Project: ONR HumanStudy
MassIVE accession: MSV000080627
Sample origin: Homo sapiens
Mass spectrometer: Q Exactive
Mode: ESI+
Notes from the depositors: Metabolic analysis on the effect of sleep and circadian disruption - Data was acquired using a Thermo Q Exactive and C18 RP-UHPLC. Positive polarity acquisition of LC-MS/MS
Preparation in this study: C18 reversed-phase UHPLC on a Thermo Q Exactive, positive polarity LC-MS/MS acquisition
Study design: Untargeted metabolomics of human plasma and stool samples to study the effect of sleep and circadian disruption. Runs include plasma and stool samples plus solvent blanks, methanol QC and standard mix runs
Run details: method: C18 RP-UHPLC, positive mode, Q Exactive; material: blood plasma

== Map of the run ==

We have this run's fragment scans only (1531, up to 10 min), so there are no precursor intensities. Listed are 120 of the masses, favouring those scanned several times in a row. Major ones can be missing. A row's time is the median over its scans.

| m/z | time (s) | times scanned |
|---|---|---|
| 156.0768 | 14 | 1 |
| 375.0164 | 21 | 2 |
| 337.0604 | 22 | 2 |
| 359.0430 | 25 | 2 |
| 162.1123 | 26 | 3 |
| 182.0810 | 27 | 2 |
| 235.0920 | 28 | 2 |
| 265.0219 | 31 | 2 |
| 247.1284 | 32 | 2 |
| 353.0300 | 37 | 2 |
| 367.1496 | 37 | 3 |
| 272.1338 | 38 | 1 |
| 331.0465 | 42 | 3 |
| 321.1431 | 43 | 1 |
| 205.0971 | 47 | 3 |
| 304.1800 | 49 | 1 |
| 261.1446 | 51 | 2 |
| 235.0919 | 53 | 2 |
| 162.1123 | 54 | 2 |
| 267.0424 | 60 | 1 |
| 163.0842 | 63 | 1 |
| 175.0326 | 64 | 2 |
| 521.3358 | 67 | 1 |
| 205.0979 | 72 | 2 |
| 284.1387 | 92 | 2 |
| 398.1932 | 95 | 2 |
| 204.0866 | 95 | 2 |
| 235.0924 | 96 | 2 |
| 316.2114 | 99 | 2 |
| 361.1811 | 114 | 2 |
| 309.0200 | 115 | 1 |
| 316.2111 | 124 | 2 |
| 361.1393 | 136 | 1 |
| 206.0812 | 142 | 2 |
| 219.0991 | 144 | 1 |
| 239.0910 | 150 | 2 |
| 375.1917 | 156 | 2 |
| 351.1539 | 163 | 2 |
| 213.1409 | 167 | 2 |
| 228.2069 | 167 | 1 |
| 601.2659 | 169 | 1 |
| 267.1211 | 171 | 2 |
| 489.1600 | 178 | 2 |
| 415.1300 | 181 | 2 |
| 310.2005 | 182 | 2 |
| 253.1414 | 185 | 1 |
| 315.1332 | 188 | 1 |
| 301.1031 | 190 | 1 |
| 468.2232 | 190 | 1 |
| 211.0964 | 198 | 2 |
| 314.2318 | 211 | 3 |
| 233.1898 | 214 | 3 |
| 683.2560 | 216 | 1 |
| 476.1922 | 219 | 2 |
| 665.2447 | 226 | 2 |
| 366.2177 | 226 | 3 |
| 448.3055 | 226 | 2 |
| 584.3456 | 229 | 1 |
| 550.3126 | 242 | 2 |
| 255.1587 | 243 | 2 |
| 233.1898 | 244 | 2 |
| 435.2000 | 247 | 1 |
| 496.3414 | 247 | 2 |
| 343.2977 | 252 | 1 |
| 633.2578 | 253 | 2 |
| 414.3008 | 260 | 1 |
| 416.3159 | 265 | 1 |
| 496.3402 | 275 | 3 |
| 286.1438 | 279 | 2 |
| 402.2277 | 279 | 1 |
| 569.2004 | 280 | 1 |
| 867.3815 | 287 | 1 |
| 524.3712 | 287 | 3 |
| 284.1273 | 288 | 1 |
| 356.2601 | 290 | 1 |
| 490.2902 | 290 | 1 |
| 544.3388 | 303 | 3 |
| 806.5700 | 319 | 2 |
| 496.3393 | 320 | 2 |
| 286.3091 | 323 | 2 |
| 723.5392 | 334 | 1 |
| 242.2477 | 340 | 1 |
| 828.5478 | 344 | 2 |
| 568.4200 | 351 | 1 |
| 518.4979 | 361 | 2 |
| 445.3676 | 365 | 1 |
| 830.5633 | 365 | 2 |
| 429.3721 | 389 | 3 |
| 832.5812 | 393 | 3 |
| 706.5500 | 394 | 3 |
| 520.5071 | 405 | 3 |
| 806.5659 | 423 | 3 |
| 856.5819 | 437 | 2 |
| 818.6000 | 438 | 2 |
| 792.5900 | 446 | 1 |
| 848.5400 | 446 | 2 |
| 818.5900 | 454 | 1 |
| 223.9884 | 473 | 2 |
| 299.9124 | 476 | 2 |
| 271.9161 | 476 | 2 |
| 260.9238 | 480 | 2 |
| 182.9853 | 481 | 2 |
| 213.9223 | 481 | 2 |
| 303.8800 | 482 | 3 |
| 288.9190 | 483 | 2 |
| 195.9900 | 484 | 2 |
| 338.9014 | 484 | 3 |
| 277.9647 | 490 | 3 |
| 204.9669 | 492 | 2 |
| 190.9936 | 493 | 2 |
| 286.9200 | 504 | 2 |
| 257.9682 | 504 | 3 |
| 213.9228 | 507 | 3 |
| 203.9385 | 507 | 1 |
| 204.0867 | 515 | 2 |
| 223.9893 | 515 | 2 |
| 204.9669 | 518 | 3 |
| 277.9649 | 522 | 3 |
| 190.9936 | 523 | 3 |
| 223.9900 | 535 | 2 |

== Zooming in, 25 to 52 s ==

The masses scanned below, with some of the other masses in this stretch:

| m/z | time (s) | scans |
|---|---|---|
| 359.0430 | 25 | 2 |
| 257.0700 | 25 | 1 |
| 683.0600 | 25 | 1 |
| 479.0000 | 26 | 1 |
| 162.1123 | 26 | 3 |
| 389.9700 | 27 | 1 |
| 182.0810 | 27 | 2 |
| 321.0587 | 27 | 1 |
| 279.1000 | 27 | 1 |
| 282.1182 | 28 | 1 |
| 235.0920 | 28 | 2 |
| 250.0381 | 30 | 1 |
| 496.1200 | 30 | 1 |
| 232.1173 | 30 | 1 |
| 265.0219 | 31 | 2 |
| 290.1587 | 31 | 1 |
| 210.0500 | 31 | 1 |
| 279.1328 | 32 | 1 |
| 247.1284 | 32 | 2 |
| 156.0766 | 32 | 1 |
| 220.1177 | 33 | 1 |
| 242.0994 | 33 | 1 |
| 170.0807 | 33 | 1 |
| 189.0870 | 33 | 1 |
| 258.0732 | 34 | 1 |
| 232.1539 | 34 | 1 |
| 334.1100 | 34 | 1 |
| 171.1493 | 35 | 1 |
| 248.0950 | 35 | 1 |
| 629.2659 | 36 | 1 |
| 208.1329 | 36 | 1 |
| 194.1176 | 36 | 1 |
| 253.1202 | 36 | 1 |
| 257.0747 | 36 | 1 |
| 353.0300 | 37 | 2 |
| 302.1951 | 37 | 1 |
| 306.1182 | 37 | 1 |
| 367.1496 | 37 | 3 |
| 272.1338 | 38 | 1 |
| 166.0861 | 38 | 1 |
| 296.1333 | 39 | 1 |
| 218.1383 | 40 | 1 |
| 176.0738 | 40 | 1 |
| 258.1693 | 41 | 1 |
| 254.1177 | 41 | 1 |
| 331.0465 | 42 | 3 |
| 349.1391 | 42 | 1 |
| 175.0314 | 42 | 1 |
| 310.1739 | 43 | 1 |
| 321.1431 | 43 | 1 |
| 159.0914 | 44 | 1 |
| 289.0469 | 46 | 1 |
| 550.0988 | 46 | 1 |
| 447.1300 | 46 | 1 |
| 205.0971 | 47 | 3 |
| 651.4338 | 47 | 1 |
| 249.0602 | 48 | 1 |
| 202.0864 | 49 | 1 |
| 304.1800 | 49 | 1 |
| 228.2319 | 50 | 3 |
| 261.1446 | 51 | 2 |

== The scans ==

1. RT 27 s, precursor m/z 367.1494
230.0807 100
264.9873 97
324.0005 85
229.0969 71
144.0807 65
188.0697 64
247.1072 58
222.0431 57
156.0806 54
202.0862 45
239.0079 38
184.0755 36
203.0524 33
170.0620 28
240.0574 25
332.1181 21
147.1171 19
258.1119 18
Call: Small ions: 156.0806 C11H10N+, 147.1171 C11H15+, 144.0807 C10H10N+.

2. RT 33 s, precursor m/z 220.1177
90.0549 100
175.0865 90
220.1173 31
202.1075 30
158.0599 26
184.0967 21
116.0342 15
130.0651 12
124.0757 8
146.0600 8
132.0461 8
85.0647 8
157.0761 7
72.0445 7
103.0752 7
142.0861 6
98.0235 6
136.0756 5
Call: Likely pantothenic acid, CC(C)(CO)C(O)C(=O)NCCC(=O)O (C9H17NO5, [M+H]+).
Peak formulas, by exact mass:
- 220.1173 = C9H18NO5+ (precursor)
- 202.1075 = C9H16NO4+ (loss of H2O)
- 184.0967 = C9H14NO3+ (loss of 2 H2O)
- 142.0861 = C7H12NO2+ (loss of C2H6O3)
- 136.0756 = C8H10NO+
- 130.0651 = C9H8N+
- 124.0757 = C7H10NO+
- 116.0342 = C4H6NO3+ (*C(=O)NCCC(=O)O)
- 103.0752 = C5H11O2+ (*C(O)C(C)(C)CO)
- 98.0235 = C4H4NO2+
- 90.0549 = C3H8NO2+
- 85.0647 = C5H9O+
- 72.0445 = C3H6NO+
Ranked candidates for C9H17NO5 [M+H]+:
- pantothenic acid, CC(C)(CO)C(O)C(=O)NCCC(=O)O: 0.88
- none of these: 0.12

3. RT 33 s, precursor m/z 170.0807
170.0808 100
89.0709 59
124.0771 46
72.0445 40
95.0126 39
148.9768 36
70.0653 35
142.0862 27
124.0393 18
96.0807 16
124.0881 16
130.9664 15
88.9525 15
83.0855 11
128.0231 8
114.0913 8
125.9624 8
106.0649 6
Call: The ion is C8H12NO3+. A better scan would help confirm this.

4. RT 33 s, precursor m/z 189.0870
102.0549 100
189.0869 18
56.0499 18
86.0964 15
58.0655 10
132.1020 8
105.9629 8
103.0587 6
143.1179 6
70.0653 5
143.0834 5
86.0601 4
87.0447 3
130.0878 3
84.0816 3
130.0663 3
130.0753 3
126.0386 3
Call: The ion is C7H13N2O4+. Likely class: Carboxylic acids and derivatives. Possibly formed in the source.
Peak formulas, by exact mass:
- 189.0869 = C7H13N2O4+ (precursor)
- 102.0549 = C4H8NO2+ (loss of C3H5NO2)
- 86.0964 = C5H12N+
- 86.0601 = C4H8NO+
- 70.0653 = C4H8N+
- 58.0655 = C3H8N+
- 56.0499 = C3H6N+

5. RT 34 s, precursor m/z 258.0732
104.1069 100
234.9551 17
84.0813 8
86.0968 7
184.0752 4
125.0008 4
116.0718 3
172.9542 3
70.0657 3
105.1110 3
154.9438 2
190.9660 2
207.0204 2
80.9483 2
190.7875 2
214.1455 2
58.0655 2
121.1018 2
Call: Appears at about the same time as scan 2, and together they fit one molecule, C9H17NO5, as [M+H]+ there and [M+K]+ here. [M+K]+ of C9H17NO5; a weak lead is pantothenic acid, CC(C)(CO)C(O)C(=O)NCCC(=O)O or something close to it. Another ion of the same compound would help confirm this.
Peak formulas, by exact mass:
- 104.1069 = C5H14NO+
- 86.0968 = C5H12N+
- 84.0813 = C5H10N+

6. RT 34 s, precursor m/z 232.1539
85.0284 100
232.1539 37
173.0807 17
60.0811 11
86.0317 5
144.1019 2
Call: CAR 4:0, C11H21NO4, [M+H]+ (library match).
Peak formulas, by exact mass:
- 232.1539 = C11H22NO4+ (precursor)
- 173.0807 = C8H13O4+ (loss of C3H9N)
- 144.1019 = C7H14NO2+ (loss of C4H8O2)
- 85.0284 = C4H5O2+
- 60.0811 = C3H10N+

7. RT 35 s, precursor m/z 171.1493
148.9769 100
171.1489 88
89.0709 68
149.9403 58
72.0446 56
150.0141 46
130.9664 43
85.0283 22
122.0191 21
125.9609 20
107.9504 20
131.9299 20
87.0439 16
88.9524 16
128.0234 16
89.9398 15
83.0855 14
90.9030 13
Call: Tentative composition C9H19N2O+. A better scan would help confirm this. Much of the strong signal is not assigned to this ion.

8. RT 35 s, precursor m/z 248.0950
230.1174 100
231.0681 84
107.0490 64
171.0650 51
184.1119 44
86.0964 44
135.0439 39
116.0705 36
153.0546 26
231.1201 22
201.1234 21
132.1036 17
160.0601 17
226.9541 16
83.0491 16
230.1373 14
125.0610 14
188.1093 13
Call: The ion is C10H18NO4S+.
Peak formulas, by exact mass:
- 231.0681 = C10H15O4S+ (loss of NH3)
- 171.0650 = C8H11O4+ (loss of C2H7NS)
- 160.0601 = C6H10NO4+ (loss of C4H8S)
- 153.0546 = C8H9O3+
- 135.0439 = C8H7O2+
- 107.0490 = C7H7O+
- 83.0491 = C5H7O+

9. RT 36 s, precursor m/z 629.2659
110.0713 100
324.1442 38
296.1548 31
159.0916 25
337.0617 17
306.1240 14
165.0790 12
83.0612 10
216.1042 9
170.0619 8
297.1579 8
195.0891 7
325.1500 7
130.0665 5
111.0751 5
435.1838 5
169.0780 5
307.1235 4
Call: Ion C28H37N8O9+, likely [M+H]+ of C28H36N8O9; structure open. Likely class: Polypeptides.
Peak formulas, by exact mass:
- 165.0790 = C9H11NO2+•
- 159.0916 = C10H11N2+
- 110.0713 = C5H8N3+
- 83.0612 = C4H7N2+
Ranked candidates for C28H36N8O9 [M+H]+:
- CC(NC(=O)C(CO)NC(=O)C(CCC(=O)O)NC(=O)C(Cc1c[nH]c2ccccc12)NC(=O)C(N)Cc1cnc[nH]1)C(=O)O (in silico): 0.18
- none of these: 0.82

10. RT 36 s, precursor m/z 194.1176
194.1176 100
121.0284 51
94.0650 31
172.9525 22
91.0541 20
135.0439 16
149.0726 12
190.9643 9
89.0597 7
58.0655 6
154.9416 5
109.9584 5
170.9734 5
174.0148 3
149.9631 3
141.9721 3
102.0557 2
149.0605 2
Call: Ion C11H16NO2+, likely [M+H]+ of C11H15NO2; structure open.
Peak formulas, by exact mass:
- 194.1176 = C11H16NO2+ (precursor)
- 149.0605 = C9H9O2+ (loss of C2H7N)
- 135.0439 = C8H7O2+ (loss of C3H9N)
- 121.0284 = C7H5O2+ (loss of C4H11N)
- 102.0557 = C4H8NO2+ (loss of C7H8)
- 94.0650 = C6H8N+
- 91.0541 = C7H7+
- 58.0655 = C3H8N+

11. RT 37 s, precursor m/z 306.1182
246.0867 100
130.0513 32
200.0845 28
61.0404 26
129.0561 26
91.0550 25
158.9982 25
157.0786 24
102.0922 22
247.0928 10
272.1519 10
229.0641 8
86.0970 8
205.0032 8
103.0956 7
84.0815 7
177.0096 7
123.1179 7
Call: Small ions: 102.0922 C5H12NO+, 91.0550 C7H7+, 86.0970 C5H12N+, 84.0815 C5H10N+.

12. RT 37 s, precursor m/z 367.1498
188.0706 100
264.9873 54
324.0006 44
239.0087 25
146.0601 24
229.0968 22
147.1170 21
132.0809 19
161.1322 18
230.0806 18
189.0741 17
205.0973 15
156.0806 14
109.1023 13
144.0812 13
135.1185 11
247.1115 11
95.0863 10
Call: [M+H]+ of C17H22N2O7; best candidate, uncertain: Tryptophan 2-C-mannoside, NC(Cc1c(C2OC(CO)C(O)C(O)C2O)[nH]c2ccccc12)C(=O)O.
Peak formulas, by exact mass:
- 230.0806 = C13H12NO3+
- 229.0968 = C13H13N2O2+
- 205.0973 = C11H13N2O2+
- 188.0706 = C11H10NO2+
- 161.1322 = C12H17+
- 156.0806 = C11H10N+
- 147.1170 = C11H15+
- 146.0601 = C9H8NO+
- 144.0812 = C10H10N+
- 132.0809 = C9H10N+
- 95.0863 = C7H11+
Ranked candidates for C17H22N2O7 [M+H]+:
- Tryptophan 2-C-mannoside, NC(Cc1c(C2OC(CO)C(O)C(O)C2O)[nH]c2ccccc12)C(=O)O: 0.52
- 1-beta-D-Glucopyranosyl-L-tryptophan, NC(Cc1cn(C2OC(CO)C(O)C(O)C2O)c2ccccc12)C(=O)O: 0.17
- none of these: 0.31

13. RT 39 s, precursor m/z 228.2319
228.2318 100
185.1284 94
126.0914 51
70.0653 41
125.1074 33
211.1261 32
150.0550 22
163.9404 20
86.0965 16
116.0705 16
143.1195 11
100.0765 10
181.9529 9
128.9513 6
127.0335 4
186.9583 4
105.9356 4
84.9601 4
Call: Tentative composition C14H30NO+. A better scan would help confirm this. Much of the strong signal is not assigned to this ion.

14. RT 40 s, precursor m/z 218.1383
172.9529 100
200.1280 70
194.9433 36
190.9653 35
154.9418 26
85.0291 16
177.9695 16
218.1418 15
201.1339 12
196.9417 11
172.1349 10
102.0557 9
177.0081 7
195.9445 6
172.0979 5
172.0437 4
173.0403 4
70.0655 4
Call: Tentative composition C10H20NO4+. Much of the strong signal is not assigned to this ion.

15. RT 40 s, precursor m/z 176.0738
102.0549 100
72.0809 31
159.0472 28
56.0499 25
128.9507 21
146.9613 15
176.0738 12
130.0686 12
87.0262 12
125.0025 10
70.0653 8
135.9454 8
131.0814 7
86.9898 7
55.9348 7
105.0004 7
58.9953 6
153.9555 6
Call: Ion C7H14NO2S+, likely [M+H]+ of C7H13NO2S; structure open. Likely class: Carboxylic acids and derivatives.
Peak formulas, by exact mass:
- 176.0738 = C7H14NO2S+ (precursor)
- 159.0472 = C7H11O2S+ (loss of NH3)
- 130.0686 = C6H12NS+ (loss of CH2O2)
- 105.0004 = C3H5O2S+ (loss of C4H9N)
- 102.0549 = C4H8NO2+ (loss of C3H6S)
- 87.0262 = C4H7S+ (loss of C3H7NO2)
- 86.9898 = C3H3OS+ (loss of C4H11NO)
- 72.0809 = C4H10N+
- 70.0653 = C4H8N+
- 58.9953 = C2H3S+
- 56.0499 = C3H6N+

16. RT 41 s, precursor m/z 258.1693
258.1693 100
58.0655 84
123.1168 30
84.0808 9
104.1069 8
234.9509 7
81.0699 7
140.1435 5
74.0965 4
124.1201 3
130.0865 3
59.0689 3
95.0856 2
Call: Ion C13H24NO4+, likely [M+H]+ of C13H23NO4; structure open.
Peak formulas, by exact mass:
- 258.1693 = C13H24NO4+ (precursor)
- 140.1435 = C9H18N+
- 123.1168 = C9H15+
- 104.1069 = C5H14NO+
- 84.0808 = C5H10N+
- 81.0699 = C6H9+
- 74.0965 = C4H12N+
- 58.0655 = C3H8N+
Ranked candidates for C13H23NO4 [M+H]+:
- 4-oxo-4-(2,2,6,6-tetramethylpiperidin-4-yl)oxybutanoic acid, CC1(C)CC(OC(=O)CCC(=O)O)CC(C)(C)N1: 0.39
- COC(=O)CC(=O)OC1CC(C)(C)NC(C)(C)C1: 0.07
- none of these: 0.54

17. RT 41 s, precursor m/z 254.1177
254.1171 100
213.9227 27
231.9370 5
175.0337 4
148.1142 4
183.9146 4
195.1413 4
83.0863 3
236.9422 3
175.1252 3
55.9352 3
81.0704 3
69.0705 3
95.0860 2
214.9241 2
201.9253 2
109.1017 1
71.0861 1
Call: Small ions: 95.0860 C7H11+, 83.0863 C6H11+, 81.0704 C6H9+, 71.0861 C5H11+, 69.0705 C5H9+.

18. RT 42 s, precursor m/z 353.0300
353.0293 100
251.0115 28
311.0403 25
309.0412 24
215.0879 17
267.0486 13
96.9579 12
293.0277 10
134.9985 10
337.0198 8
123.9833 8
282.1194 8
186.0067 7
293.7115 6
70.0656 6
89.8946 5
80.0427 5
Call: Losses from the precursor: CO2 to 309.0412. Small ions: 70.0656 C4H8N+.

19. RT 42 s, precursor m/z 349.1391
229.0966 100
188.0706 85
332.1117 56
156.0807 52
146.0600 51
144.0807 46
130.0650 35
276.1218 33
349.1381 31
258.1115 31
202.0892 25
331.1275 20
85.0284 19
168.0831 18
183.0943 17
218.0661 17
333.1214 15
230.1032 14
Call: Elutes with scan 12, and together they fit one molecule, C17H22N2O7, as [M+H]+ there and [M+H-H2O]+ here. That would make the ion C17H21N2O6+.
Peak formulas, by exact mass:
- 349.1381 = C17H21N2O6+ (precursor)
- 332.1117 = C17H18NO6+ (loss of NH3)
- 276.1218 = C15H18NO4+ (loss of C2H3NO2)
- 258.1115 = C15H16NO3+ (loss of C2H5NO3)
- 229.0966 = C13H13N2O2+
- 218.0661 = C8H12NO6+
- 188.0706 = C11H10NO2+
- 156.0807 = C11H10N+
- 146.0600 = C9H8NO+
- 144.0807 = C10H10N+
- 130.0650 = C9H8N+
- 85.0284 = C4H5O2+

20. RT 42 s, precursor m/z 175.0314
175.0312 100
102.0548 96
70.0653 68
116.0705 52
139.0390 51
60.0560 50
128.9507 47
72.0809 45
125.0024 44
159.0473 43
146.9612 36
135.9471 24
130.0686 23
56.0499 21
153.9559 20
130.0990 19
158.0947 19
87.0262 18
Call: Small ions: 102.0548 C4H8NO2+.

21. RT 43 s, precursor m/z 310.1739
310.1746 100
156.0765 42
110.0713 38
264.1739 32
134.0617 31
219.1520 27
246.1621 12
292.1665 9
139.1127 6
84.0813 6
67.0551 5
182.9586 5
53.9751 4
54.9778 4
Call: Small ions: 156.0765 C6H10N3O2+, 84.0813 C5H10N+, 67.0551 C5H7+.

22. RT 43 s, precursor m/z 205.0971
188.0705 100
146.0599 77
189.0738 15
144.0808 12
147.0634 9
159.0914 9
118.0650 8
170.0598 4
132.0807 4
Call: Putatively Tryptophan (C11H12N2O2, [M+H]+): NC(Cc1c[nH]c2ccccc12)C(=O)O The isomer O=C(O)CNCc1c[nH]c2ccccc12 fits about as well. Belongs to Organoheterocyclic compounds / Indoles and derivatives.
Peak formulas, by exact mass:
- 188.0705 = C11H10NO2+ (loss of NH3)
- 170.0598 = C11H8NO+ (loss of H2O + NH3)
- 159.0914 = C10H11N2+ (loss of CH2O2)
- 146.0599 = C9H8NO+ (loss of C2H5NO)
- 144.0808 = C10H10N+ (loss of CH3NO2)
- 132.0807 = C9H10N+ (loss of C2H3NO2)
- 118.0650 = C8H8N+ (loss of C3H5NO2)

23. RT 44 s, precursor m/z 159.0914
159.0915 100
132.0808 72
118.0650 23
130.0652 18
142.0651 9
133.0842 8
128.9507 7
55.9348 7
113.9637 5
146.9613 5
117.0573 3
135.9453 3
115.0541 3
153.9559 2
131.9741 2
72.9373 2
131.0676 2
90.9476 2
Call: The ion is C10H11N2+.
Peak formulas, by exact mass:
- 159.0915 = C10H11N2+ (precursor)
- 142.0651 = C10H8N+ (loss of NH3)
- 132.0808 = C9H10N+ (loss of HCN)
- 130.0652 = C9H8N+ (loss of CH3N)
- 118.0650 = C8H8N+ (loss of C2H3N)

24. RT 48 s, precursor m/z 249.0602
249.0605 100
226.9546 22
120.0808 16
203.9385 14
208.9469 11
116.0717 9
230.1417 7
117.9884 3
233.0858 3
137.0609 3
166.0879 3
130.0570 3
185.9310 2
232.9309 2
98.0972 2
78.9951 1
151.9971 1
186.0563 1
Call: Elutes with scan 22, and together they fit one molecule, C11H12N2O2, as [M+H]+ there and [M+2Na-H]+ here. Without that clue: No confident match or formula.

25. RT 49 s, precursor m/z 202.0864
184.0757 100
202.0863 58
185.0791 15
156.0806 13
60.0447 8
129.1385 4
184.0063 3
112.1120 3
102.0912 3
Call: Losses from the precursor: H2O to 184.0757, CH2O2 to 156.0806. Tentative formulas, best first: C12H12NO2+ 0.96. Top candidate: [M+H]+ of C12H11NO2. If C12H12NO2+: peaks explained: 184.0757 C12H10NO+, 156.0806 C11H10N+, 60.0447 C2H6NO+.

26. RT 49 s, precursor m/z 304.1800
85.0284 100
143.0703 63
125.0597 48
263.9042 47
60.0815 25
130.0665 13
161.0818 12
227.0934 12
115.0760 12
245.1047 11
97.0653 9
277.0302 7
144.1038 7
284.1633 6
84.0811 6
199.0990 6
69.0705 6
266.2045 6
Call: Small ions: 115.0760 C6H11O2+, 97.0653 C6H9O+, 85.0284 C4H5O2+, 84.0811 C5H10N+, 69.0705 C5H9+, 60.0815 C3H10N+.

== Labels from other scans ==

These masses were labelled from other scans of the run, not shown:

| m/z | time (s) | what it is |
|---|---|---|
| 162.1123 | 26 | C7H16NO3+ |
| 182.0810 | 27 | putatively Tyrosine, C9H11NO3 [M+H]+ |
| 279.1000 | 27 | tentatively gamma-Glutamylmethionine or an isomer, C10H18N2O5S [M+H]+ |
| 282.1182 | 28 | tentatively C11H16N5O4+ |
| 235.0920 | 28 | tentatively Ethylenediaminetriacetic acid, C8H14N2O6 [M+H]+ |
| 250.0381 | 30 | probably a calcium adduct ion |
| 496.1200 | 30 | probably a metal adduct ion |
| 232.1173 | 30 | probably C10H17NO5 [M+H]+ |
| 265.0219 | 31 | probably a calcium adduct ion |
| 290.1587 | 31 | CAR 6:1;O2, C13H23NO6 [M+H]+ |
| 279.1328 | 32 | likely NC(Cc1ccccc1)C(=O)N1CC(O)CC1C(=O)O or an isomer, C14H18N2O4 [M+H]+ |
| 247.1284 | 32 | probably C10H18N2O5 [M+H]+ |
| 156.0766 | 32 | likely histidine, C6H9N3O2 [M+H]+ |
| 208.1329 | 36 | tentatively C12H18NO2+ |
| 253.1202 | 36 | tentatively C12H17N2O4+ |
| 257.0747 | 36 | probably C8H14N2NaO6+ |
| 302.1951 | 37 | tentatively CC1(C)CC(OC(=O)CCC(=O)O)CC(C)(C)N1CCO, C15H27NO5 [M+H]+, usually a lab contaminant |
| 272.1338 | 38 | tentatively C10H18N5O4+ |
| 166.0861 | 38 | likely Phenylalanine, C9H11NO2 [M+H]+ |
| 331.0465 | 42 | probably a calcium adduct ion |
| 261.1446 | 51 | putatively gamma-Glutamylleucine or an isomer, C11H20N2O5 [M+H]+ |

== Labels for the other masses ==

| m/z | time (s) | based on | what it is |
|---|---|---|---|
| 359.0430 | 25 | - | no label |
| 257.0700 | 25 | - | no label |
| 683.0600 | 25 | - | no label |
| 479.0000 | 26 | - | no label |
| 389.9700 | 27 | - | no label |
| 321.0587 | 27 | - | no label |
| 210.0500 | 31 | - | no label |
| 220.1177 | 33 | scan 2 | likely pantothenic acid, C9H17NO5 [M+H]+ |
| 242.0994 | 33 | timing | probably [M+Na]+ of the molecule that gives 220.1177 (likely pantothenic acid) |
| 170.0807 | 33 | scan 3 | probably C8H12NO3+ |
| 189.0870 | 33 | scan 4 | C7H13N2O4+ |
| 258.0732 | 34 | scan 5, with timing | probably [M+K]+ of the molecule that gives 220.1177 (likely pantothenic acid) |
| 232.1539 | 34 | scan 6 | putatively CAR 4:0, C11H21NO4 [M+H]+ |
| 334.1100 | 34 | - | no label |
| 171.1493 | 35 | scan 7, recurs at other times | tentatively C9H19N2O+ (the spectrum may be mixed) (perhaps background, or a peak's tail) |
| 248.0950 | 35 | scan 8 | C10H18NO4S+ |
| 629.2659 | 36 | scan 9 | probably C28H36N8O9 [M+H]+ |
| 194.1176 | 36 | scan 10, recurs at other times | probably C11H15NO2 [M+H]+ (perhaps background, or a peak's tail) |
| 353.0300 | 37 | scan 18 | no label |
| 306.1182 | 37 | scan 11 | no label |
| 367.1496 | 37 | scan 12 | tentatively Tryptophan 2-C-mannoside, C17H22N2O7 [M+H]+ |
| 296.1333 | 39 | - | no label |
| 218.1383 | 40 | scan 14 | tentatively C10H20NO4+ (the spectrum may be mixed) |
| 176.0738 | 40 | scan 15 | probably C7H13NO2S [M+H]+ |
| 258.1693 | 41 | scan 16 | probably C13H23NO4 [M+H]+ |
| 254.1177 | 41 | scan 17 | no label |
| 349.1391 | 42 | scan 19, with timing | probably [M+H-H2O]+ of the molecule that gives 367.1496 (tentatively Tryptophan 2-C-mannoside) |
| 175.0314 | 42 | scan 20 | no label |
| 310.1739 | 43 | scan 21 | no label |
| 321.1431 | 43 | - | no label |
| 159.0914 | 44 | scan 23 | C10H11N2+ |
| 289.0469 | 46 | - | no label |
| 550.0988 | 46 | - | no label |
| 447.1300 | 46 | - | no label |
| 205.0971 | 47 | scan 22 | putatively Tryptophan or an isomer, C11H12N2O2 [M+H]+ |
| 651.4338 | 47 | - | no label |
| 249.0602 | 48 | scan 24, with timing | probably [M+2Na-H]+ of the molecule that gives 205.0971 (putatively Tryptophan or an isomer) |
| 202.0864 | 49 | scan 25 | no label |
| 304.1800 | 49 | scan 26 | no label |
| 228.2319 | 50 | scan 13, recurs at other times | tentatively C14H30NO+ (the spectrum may be mixed) (perhaps background, or a peak's tail) |

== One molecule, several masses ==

- At 33 s, 3 masses probably come from one molecule, likely pantothenic acid (C9H17NO5): 220.1177 [M+H]+, 242.0994 [M+Na]+ and 258.0732 [M+K]+.
- At 37 s, 2 masses probably come from one molecule, tentatively Tryptophan 2-C-mannoside (C17H22N2O7): 367.1496 [M+H]+ and 349.1391 [M+H-H2O]+.
- At 47 s, 2 masses probably come from one molecule, putatively Tryptophan or an isomer (C11H12N2O2): 205.0971 [M+H]+ and 249.0602 [M+2Na-H]+.